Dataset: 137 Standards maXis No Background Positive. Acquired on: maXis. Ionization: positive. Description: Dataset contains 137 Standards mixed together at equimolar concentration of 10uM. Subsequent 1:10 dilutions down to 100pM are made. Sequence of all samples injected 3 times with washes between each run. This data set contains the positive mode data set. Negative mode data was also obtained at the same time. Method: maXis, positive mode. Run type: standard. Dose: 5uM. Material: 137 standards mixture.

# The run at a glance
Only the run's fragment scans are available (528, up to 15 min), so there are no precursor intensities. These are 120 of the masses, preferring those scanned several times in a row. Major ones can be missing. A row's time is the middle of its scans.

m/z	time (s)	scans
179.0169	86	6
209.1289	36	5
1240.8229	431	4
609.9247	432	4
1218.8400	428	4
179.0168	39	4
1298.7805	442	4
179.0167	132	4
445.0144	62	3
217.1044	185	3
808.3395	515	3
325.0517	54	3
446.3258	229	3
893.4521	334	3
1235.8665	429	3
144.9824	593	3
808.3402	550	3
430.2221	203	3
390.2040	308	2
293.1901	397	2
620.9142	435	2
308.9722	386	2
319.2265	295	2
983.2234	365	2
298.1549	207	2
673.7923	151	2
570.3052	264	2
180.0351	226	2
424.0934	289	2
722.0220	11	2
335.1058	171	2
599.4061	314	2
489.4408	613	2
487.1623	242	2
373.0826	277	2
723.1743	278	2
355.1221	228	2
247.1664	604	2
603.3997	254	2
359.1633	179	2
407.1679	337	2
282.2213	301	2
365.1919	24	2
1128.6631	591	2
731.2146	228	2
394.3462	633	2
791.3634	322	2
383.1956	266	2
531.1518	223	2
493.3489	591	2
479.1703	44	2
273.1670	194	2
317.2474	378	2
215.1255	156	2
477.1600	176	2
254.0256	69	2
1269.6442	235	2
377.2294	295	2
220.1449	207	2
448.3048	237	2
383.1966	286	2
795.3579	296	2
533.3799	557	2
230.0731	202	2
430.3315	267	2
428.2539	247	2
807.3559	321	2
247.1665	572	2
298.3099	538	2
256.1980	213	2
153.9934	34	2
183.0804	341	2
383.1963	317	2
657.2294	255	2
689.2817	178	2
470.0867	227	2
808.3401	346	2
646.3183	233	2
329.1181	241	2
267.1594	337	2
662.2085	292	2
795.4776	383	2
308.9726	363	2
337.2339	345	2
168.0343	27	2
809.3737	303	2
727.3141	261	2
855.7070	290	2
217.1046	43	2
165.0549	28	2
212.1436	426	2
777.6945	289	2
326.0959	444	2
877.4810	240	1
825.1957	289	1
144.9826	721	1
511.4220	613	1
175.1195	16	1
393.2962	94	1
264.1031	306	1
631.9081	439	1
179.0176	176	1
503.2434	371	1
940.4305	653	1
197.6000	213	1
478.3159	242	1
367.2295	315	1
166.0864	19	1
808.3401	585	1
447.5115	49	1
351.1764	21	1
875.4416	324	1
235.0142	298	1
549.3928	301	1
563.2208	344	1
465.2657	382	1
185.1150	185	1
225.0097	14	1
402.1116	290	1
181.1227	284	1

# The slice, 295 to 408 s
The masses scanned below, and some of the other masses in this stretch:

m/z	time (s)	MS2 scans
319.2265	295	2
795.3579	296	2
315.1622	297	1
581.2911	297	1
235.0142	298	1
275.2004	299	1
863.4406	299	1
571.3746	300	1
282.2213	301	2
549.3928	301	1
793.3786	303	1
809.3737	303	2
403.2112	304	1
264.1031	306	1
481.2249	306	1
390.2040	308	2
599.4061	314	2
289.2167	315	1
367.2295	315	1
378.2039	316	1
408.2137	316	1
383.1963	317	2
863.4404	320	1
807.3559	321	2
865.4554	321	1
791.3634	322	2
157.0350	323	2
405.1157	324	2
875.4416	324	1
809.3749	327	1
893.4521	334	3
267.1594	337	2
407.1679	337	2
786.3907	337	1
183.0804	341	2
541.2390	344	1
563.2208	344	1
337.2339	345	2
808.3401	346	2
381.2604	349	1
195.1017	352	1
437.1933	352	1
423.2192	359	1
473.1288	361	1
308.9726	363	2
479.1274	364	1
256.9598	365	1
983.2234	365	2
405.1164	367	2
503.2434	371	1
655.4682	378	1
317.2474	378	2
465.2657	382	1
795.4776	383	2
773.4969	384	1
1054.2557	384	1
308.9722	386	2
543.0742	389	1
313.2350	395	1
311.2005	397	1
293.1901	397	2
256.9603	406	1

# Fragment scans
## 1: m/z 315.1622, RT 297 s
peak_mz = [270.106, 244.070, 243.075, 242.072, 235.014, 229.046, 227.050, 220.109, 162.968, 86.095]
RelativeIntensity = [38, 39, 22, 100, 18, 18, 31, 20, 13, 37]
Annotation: Peaks explained: 242.072 C15H13ClN+, 86.095 C5H12N+. [M+H]+ of C19H23ClN2; best candidate, uncertain: Clomipramine, CN(C)CCCN1c2ccccc2CCc2ccc(Cl)cc21.

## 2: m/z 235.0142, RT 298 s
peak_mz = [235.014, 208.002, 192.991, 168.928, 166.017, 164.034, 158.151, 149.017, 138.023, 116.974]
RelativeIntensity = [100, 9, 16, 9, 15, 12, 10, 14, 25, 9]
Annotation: The ion is C8H6F3N2OS+.

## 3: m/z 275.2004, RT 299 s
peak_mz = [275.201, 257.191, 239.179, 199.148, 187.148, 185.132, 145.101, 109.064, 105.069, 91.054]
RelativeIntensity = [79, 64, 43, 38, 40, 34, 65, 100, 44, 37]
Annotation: C18H27O2+; most likely C18H26O2 as [M+H]+. No structure assigned.
Chance of each structure for C18H26O2 [M+H]+:
- Nandrolone, CC12CCC3C4CCC(=O)C=C4CCC3C1CCC2O 0.41
- not listed 0.59

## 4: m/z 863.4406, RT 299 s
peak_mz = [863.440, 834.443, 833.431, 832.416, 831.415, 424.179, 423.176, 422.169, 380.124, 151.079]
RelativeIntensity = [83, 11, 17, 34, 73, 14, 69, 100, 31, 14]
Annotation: Best ion formula, uncertain: C46H63N4O12+.
Chance of each structure for C46H62N4O12 [M+H]+:
- 31-Hydroxy rifabutin, COC1C=COC2(C)Oc3c(C)c(O)c4c(O)c(c5c(c4c3C2=O)NC2(CCN(CC(C)C)CC2)N=5)=NC(=O)C(C)=CC=CC(CO)C(O)C(C)C(O)C(C)C(OC(C)=O)C1C 0.10
- COC1C=COC2(C)Oc3c(C)c(O)c4c(O)c(c5c(c4c3C2=O)=NC2(CCN(CC(C)C)CC2)N=5)NC(=O)C(C)=CC=CC(CO)C(O)C(C)C(O)C(C)C(OC(C)=O)C1C 0.06
- not listed 0.84

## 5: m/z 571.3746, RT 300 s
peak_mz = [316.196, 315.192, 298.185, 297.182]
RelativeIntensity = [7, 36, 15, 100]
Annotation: Elutes with scan 3, and together they fit one molecule, C18H26O2, as [M+H]+ there and [2M+Na]+ here. The ion is then C36H52NaO4+.

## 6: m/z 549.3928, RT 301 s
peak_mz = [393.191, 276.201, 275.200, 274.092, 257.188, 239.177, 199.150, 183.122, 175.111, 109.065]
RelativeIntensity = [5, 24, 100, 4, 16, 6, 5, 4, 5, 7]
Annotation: Comes out with scan 3, and together they fit one molecule, C18H26O2, as [M+H]+ there and [2M+H]+ here. That would make the ion C36H53O4+.

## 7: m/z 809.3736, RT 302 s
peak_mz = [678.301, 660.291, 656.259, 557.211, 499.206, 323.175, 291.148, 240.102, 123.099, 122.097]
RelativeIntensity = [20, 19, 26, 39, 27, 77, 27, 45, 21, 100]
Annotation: Peaks explained: 557.211 C28H33N2O10+, 323.175 C20H23N2O2+, 240.102 C15H14NO2+, 122.097 C8H12N+. C45H53N4O10+; most likely C45H52N4O10 as [M+H]+. No structure assigned.
Chance of each structure for C45H52N4O10 [M+H]+:
- CCC1=CC2CN(C1)Cc1c([nH]c3ccccc13)C(C(=O)OC)(c1cc3c(cc1OC)N(C)C1C(O)(C(=O)OC)C(OC(C)=O)C4(CC(=O)O)C=CCN5CCC31C54)C2 (in silico) 0.17
- not listed 0.83

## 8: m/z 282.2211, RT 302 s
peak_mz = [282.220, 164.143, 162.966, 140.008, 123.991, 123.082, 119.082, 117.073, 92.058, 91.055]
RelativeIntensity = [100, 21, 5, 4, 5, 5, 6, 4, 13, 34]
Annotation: Assigned product ions: 164.143 C11H18N+, 91.055 C7H7+. [M+H]+ of C20H27N; best candidate, uncertain: Alverine, CCN(CCCc1ccccc1)CCCc1ccccc1.

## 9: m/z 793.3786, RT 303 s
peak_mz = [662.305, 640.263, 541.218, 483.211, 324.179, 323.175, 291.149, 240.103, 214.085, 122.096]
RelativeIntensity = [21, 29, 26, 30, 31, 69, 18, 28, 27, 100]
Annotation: C45H53N4O9+; most likely C45H52N4O9 as [M+H]+. No structure assigned. Class: Vinca alkaloids.
Chance of each structure for C45H52N4O9 [M+H]+:
- CCC1=CC2CN(C1)Cc1c([nH]c3ccccc13)C(C(=O)OC)(c1cc3c(cc1OC)N(C=O)C1C(O)(C(=O)OC)C(OC(C)=O)C4(CC)C=CCN5CCC31C54)C2 (in silico) 0.17
- not listed 0.83

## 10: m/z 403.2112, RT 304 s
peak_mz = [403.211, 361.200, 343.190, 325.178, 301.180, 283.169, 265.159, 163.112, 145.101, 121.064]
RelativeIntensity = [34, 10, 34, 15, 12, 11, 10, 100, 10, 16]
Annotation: C23H30O6, seen as [M+H]+. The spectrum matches Cortisone acetate, CC(=O)OCC(=O)C1(O)CCC2C3CC=C4CC(=O)CCC4(C)C3C(=O)CC21C (MSI level 2).

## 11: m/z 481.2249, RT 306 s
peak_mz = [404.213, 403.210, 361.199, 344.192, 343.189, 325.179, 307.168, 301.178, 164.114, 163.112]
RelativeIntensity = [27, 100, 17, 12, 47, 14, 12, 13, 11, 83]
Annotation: Low-mass fragments fit 163.112 C11H15O+.

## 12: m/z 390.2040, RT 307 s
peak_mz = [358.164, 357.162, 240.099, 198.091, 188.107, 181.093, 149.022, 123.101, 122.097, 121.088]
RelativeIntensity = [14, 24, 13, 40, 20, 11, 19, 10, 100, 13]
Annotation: Low-mass fragments fit 122.097 C8H12N+.

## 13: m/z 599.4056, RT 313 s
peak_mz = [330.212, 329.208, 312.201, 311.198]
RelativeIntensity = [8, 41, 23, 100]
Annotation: [2M+Na]+ of C19H28O2; best candidate, uncertain: Testosterone, CC12CCC(=O)C=C1CCC1C2CCC2(C)C(O)CCC12. Class: Steroids and steroid derivatives. Another ion of the same compound would help confirm this.

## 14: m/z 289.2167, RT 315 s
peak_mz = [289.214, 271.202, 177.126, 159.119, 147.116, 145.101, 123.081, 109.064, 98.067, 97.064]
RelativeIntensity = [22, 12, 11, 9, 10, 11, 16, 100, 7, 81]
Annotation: Comes out with scan 13, and the two masses fit one molecule, C19H28O2, as [2M+Na]+ there and [M+H]+ here. [M+H]+ of C19H28O2; best candidate, uncertain: Testosterone, CC12CCC(=O)C=C1CCC1C2CCC2(C)C(O)CCC12. Class: Steroids and steroid derivatives.
Chance of each structure for C19H28O2 [M+H]+:
- Testosterone, CC12CCC(=O)C=C1CCC1C2CCC2(C)C(O)CCC12 0.61
- CC1CC2C(CCC3=CC(=O)CCC32C)C2CCC(O)C12 0.04
- not listed 0.35

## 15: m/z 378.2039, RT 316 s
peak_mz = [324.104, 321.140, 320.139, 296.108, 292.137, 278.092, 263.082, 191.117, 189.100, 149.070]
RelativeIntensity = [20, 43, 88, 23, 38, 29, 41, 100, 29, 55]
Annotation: Unknown.

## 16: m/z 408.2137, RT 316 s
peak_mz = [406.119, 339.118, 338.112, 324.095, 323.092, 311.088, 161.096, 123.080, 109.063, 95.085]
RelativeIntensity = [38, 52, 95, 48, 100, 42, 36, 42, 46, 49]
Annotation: Low-mass fragments fit 95.085 C7H11+.

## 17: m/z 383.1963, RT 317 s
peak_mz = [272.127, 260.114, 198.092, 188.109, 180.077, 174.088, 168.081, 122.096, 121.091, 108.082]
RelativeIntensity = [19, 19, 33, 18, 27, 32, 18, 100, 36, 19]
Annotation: Best ion formula, uncertain: C22H27N2O4+.

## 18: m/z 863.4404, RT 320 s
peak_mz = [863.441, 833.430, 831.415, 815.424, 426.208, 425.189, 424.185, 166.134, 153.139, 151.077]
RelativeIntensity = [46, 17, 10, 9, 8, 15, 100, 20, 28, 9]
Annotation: Losses from the precursor: CH2O to 833.430, CH4O to 831.415. Low-mass fragments fit 153.139 C9H17N2+.

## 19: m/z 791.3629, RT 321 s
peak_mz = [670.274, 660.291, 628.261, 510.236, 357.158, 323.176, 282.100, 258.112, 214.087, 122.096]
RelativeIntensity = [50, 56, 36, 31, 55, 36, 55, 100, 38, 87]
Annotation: C45H51N4O9+; most likely C45H50N4O9 as [M+H]+. No structure assigned.
Chance of each structure for C45H50N4O9 [M+H]+:
- CCC1=CC2CN(C1)Cc1c([nH]c3ccccc13)C(C(=O)OC)(c1cc3c(cc1OC)N(C=O)C1C(O)(C(=O)OC)C(OC(C)=O)C4(CC)C=CCN5C=CC31C54)C2 (in silico) 0.09
- CCC1=CC2CN(C1)Cc1c([nH]c3ccccc13)C(C(=O)OC)(c1cc3c(cc1OC)N(C=O)C1C4(OCOC4=O)C(OC(C)=O)C4(CC)C=CCN5CCC31C54)C2 (in silico) 0.03
- not listed 0.88

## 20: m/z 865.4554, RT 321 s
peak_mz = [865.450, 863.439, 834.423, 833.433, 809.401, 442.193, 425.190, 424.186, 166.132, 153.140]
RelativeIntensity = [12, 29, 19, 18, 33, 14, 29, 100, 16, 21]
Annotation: Unassigned.

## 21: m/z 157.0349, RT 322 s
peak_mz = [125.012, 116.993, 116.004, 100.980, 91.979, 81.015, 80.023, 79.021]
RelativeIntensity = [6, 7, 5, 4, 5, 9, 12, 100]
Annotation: Best ion formula, uncertain: C4H13O2S2+. This spectrum alone may not be enough to confirm it.

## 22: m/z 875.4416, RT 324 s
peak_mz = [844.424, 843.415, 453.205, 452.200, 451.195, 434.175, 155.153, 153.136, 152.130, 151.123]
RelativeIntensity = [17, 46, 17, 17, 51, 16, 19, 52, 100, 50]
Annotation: C47H63N4O12+; most likely C47H62N4O12 as [M+H]+. No structure assigned. Class: Naphthofurans.
Chance of each structure for C47H62N4O12 [M+H]+:
- COC1C=COC2(C)Oc3c(C)c(O)c4c(c3C2=O)C(=O)C(C=NN2CCN(C3CCCC3)CC2)=C(NC(=O)C(C)=CC=CC(C)C(O)C(C)C(O)C(C)C(OC(C)=O)C1C)C4=O 0.21
- COC1C=COC2(C)OC3C#CC(=O)c4c(O)c(c(C=NN5CCN(C6CCCC6)CC5)c(O)c4C3=C2O)NC(=O)C(C)=CC=CC(C)C(O)C(C)C(O)C(C)C(OC(C)=O)C1C 0.15
- C=C1C=CC=C(C)C(=O)Nc2c(C=NN3CCN(C4CCCC4)CC3)c(O)c3c4c(c(C)c(O)c3c2O)OC(C)(OC=CC(OC)C(C)C(OC(C)=O)C(C)C(O)C(C)C1O)C4=O 0.11
- COC1C=COC2(C)Oc3c(C)c(O)c4c(O)c(c(C=NN5CCN(C6CCCC6)CC5)c(O)c4c3C2=O)NC(=O)C(C)=CC=CC(C)C(O)C(C)C(=O)C(C)C(OC(C)=O)C1C 0.09
- COC1C=COC2(C)Oc3c(C)c(O)c4c(O)c(c(C=NN5CCN(C6CCCC6)CC5)c(O)c4c3C2=O)NC(=O)C(C)=CC=CC(C)C(=O)C(C)C(O)C(C)C(OC(C)=O)C1C 0.07
- not listed 0.37

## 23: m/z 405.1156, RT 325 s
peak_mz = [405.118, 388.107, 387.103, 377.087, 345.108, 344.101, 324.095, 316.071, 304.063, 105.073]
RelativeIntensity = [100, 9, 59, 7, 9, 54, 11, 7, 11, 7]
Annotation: The ion is C19H16F3N4O3+. Class: Diazanaphthalenes.

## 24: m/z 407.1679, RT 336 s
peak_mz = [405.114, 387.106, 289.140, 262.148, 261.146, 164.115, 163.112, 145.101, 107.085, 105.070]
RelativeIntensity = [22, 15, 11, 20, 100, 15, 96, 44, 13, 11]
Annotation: [M+Na]+ of C19H28O8. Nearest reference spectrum Artesunate, CC1CCC2C(C)C(OC(=O)CCC(=O)O)OC3OC4(C)CCC1C32OO4; the fit is partial, so an isomer is as likely. (Lipids and lipid-like molecules > Prenol lipids)

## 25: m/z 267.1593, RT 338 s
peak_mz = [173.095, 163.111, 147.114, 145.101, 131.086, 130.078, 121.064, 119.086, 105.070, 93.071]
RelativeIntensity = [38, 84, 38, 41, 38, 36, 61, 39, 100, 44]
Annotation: The ion is C15H23O4+.

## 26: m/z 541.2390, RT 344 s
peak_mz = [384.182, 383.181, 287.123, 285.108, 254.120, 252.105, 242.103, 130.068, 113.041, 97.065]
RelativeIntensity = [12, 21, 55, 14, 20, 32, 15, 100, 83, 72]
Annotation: Best ion formula, uncertain: C26H41N2O6S2+.
Chance of each structure for C26H40N2O6S2 [M+H]+:
- CC1(C)CC1C(=O)NC(=CCCCCSSCCCCC=C(NC(=O)C1CC1(C)C)C(=O)O)C(=O)O (in silico) 0.20
- not listed 0.80

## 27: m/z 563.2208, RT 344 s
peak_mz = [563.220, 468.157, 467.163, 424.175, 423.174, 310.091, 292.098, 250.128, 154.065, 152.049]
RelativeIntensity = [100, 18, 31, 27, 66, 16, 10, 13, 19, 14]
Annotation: Best ion formula, uncertain: C26H40N2NaO6S2+. Another ion of the same compound would help confirm this.

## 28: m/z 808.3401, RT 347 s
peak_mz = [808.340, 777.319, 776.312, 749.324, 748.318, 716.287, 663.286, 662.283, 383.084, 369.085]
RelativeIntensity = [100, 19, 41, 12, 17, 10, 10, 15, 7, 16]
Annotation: Assigned product ions: 776.312 C42H47N3NaO10+, 716.287 C43H42NO9+, 663.286 C34H44N2NaO10+. [M+Na]+ of C43H51N3O11: Rifaximin, COC1C=COC2(C)Oc3c(C)c(O)c4c(O)c(c5c(nc6cc(C)ccn65)c4c3C2=O)NC(=O)C(C)=CC=CC(C)C(O)C(C)C(O)C(C)C(OC(C)=O)C1C, or an isomer much like it.
Chance of each structure for C43H51N3O11 [M+Na]+:
- Rifaximin, COC1C=COC2(C)Oc3c(C)c(O)c4c(O)c(c5c(nc6cc(C)ccn65)c4c3C2=O)NC(=O)C(C)=CC=CC(C)C(O)C(C)C(O)C(C)C(OC(C)=O)C1C 0.35
- COC1C=COC2(C)Oc3c(C)c(O)c4c(c3C2=O)C(=N)C(Nc2ccccc2)=C(NC(=O)C(C)=CC=CC(C)C(O)C(C)C(O)C(C)C(OC(C)=O)C1C)C4=O 0.06
- CCc1ccn2c(c1)nc1c3c4c5cc(O)c3c(O)c(c12)NC(=O)C(C)=CC=CC(C)C(O)C(C)C(O)C(C)C(OC(C)=O)C(C)C(OC)C=COC(C)(O5)C4=O 0.04
- COC1C=COC2(C)Oc3c(C)c(O)c4c(O)c(c5c(nc6c(C)cccn65)c4c3C2=O)NC(=O)C(C)=CC=CC(C)C(O)C(C)C(O)C(C)C(OC(C)=O)C1C 0.03
- not listed 0.52

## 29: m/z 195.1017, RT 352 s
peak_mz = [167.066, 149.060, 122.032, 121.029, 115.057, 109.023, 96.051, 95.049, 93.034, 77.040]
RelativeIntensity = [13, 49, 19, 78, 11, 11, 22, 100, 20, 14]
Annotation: C11H15O3+; most likely C11H14O3 as [M+H]+. No structure assigned.
Chance of each structure for C11H14O3 [M+H]+:
- Butyl paraben, CCCCOC(=O)c1ccc(O)cc1 0.23
- Isobutyl 4-hydroxybenzoate, CC(C)COC(=O)c1ccc(O)cc1 0.05
- butyl 7-oxabicyclo[4.1.0]hepta-2,4-diene-1-carboxylate, CCCCOC(=O)C12C=CC=CC1O2 0.04
- Ethyl 4-ethoxybenzoate, CCOC(=O)c1ccc(OCC)cc1 0.03
- not listed 0.65

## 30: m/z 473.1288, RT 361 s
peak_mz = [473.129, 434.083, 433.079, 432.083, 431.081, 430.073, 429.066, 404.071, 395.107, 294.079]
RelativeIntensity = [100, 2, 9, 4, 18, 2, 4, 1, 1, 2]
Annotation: [M+H]+ of Clofazimine (C27H22Cl2N4); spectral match. CC(C)N=c1cc2n(-c3ccc(Cl)cc3)c3ccccc3nc-2cc1Nc1ccc(Cl)cc1. Belongs to Diazanaphthalenes.

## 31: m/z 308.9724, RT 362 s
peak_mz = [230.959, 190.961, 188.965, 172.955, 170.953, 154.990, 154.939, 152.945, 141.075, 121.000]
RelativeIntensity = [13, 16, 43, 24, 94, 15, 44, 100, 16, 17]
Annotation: Likely inorganic or metal-containing ion.

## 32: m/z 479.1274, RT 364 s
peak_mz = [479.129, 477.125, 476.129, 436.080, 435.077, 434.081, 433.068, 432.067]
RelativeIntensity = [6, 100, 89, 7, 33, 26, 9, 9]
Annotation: Likely metal adduct ion.

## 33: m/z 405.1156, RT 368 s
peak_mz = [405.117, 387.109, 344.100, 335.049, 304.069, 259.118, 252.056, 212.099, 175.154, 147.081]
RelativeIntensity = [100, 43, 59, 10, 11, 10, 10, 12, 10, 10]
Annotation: [M+H]+ of C19H15F3N4O3; best candidate, uncertain: Tosufloxacin, NC1CCN(c2nc3c(cc2F)c(=O)c(C(=O)O)cn3-c2ccc(F)cc2F)C1.

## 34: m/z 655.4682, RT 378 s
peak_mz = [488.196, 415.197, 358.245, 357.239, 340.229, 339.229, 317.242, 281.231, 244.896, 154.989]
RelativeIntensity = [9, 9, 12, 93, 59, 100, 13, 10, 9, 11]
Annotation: Tentatively pregnenolone, CC(=O)C1CCC2C3CC=C4CC(O)CCC4(C)C3CCC12C or a related isomer (C21H32O2, [2M+Na]+). Class: Steroids and steroid derivatives. Another ion of the same compound would help confirm this.

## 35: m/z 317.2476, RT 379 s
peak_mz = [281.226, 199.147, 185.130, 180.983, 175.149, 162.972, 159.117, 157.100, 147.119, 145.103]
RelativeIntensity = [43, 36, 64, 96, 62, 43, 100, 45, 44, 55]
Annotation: Appears at about the same time as scan 34, and the two masses fit one molecule, C21H32O2, as [2M+Na]+ there and [M+H]+ here. That would make the ion C21H33O2+.

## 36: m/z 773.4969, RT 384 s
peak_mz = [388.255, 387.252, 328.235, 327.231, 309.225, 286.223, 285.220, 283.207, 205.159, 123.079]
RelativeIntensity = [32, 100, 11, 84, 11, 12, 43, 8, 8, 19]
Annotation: Tentatively Medroxyprogesterone acetate, CC(=O)OC1(C(C)=O)CCC2C3CC(C)C4=CC(=O)CCC4(C)C3CCC21C or a related isomer (C24H34O4, [2M+H]+). Another ion of the same compound would help confirm this.

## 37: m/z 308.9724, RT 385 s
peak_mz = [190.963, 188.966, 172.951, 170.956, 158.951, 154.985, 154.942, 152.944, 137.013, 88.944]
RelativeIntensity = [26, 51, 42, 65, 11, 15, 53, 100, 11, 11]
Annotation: Likely inorganic or metal-containing ion.

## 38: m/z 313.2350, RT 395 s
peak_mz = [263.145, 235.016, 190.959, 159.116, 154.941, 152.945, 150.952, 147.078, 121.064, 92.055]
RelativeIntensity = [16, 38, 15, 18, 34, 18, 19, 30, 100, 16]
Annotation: Unassigned.

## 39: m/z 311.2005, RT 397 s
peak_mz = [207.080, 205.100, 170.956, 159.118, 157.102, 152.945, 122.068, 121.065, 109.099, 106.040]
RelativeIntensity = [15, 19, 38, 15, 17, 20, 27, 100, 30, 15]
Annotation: Best ion formula, uncertain: C21H27O2+. Much of the strong signal is not assigned to this ion.

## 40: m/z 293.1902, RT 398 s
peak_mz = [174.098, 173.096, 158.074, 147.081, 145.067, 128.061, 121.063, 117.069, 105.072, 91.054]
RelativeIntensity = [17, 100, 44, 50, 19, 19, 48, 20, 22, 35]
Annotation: Best ion formula, uncertain: C21H25O+.

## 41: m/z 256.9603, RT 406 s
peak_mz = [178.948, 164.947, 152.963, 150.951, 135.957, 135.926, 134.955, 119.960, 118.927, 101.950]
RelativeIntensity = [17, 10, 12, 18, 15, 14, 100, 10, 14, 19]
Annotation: Likely inorganic or metal-containing ion.

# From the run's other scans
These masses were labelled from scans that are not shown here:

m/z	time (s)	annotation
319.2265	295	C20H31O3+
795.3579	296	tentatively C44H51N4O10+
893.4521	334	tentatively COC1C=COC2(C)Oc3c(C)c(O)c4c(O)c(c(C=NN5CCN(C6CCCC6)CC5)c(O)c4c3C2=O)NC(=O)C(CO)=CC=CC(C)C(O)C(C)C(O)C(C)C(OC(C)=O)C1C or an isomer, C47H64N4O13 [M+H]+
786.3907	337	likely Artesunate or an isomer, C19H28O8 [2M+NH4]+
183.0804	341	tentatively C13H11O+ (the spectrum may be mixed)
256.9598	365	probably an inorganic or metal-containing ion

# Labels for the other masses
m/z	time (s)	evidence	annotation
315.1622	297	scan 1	tentatively Clomipramine, C19H23ClN2 [M+H]+
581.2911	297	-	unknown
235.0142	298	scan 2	probably C8H6F3N2OS+
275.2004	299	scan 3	probably C18H26O2 [M+H]+
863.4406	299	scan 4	tentatively C46H63N4O12+
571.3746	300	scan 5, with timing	probably [2M+Na]+ of the molecule that gives 275.2004 (C18H26O2)
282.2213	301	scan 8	tentatively Alverine, C20H27N [M+H]+
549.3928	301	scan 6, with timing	probably [2M+H]+ of the molecule that gives 275.2004 (C18H26O2)
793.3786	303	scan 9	probably C45H52N4O9 [M+H]+
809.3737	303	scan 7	probably C45H52N4O10 [M+H]+
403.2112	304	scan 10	putatively Cortisone acetate, C23H30O6 [M+H]+
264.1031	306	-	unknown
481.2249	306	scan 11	unknown
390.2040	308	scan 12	unknown
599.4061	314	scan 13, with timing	probably [2M+Na]+ of the molecule that gives 289.2167 (tentatively Testosterone)
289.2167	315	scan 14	tentatively Testosterone, C19H28O2 [M+H]+
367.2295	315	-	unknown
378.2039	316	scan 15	unknown
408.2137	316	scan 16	unknown
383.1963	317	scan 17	tentatively C22H27N2O4+
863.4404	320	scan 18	unknown
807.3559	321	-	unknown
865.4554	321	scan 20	unknown
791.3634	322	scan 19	probably C45H50N4O9 [M+H]+
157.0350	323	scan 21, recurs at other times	tentatively C4H13O2S2+ (perhaps background, or a peak's tail)
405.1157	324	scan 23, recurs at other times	C19H16F3N4O3+ (perhaps background, or a peak's tail)
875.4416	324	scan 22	probably C47H62N4O12 [M+H]+
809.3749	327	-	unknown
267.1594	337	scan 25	probably C15H23O4+
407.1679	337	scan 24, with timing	probably [M+Na]+ of the molecule that gives 786.3907 (likely Artesunate or an isomer)
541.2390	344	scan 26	tentatively C26H41N2O6S2+
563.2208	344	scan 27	tentatively C26H40N2NaO6S2+
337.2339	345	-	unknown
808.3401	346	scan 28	Rifaximin or an isomer, C43H51N3O11 [M+Na]+
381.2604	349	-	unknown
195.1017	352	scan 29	probably C11H14O3 [M+H]+
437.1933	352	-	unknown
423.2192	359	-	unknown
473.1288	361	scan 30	putatively Clofazimine, C27H22Cl2N4 [M+H]+
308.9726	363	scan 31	probably an inorganic or metal-containing ion
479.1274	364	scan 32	probably a metal adduct ion
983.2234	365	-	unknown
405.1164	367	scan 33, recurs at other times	tentatively Tosufloxacin, C19H15F3N4O3 [M+H]+ (perhaps background, or a peak's tail)
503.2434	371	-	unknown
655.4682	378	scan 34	tentatively pregnenolone or an isomer, C21H32O2 [2M+Na]+
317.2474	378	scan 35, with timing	probably [M+H]+ of the molecule that gives 655.4682 (tentatively pregnenolone or an isomer)
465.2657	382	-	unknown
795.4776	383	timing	probably [2M+Na]+ of the molecule that gives 773.4969 (tentatively Medroxyprogesterone acetate or an isomer)
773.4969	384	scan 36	tentatively Medroxyprogesterone acetate or an isomer, C24H34O4 [2M+H]+
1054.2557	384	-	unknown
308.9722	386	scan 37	probably an inorganic or metal-containing ion
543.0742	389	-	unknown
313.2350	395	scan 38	unknown
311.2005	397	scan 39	tentatively C21H27O2+ (the spectrum may be mixed)
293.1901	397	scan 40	tentatively C21H25O+
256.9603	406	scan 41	probably an inorganic or metal-containing ion

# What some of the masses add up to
- At 299 s, 3 masses probably come from one molecule, C18H26O2: 275.2004 [M+H]+, 549.3928 [2M+H]+ and 571.3746 [2M+Na]+.
- At 315 s, 2 masses probably come from one molecule, tentatively Testosterone (C19H28O2): 289.2167 [M+H]+ and 599.4061 [2M+Na]+.
- At 337 s, 2 masses probably come from one molecule, likely Artesunate or an isomer (C19H28O8): 786.3907 [2M+NH4]+ and 407.1679 [M+Na]+.
- At 378 s, 2 masses probably come from one molecule, tentatively pregnenolone or an isomer (C21H32O2): 655.4682 [2M+Na]+ and 317.2474 [M+H]+.
- At 384 s, 2 masses probably come from one molecule, tentatively Medroxyprogesterone acetate or an isomer (C24H34O4): 773.4969 [2M+H]+ and 795.4776 [2M+Na]+.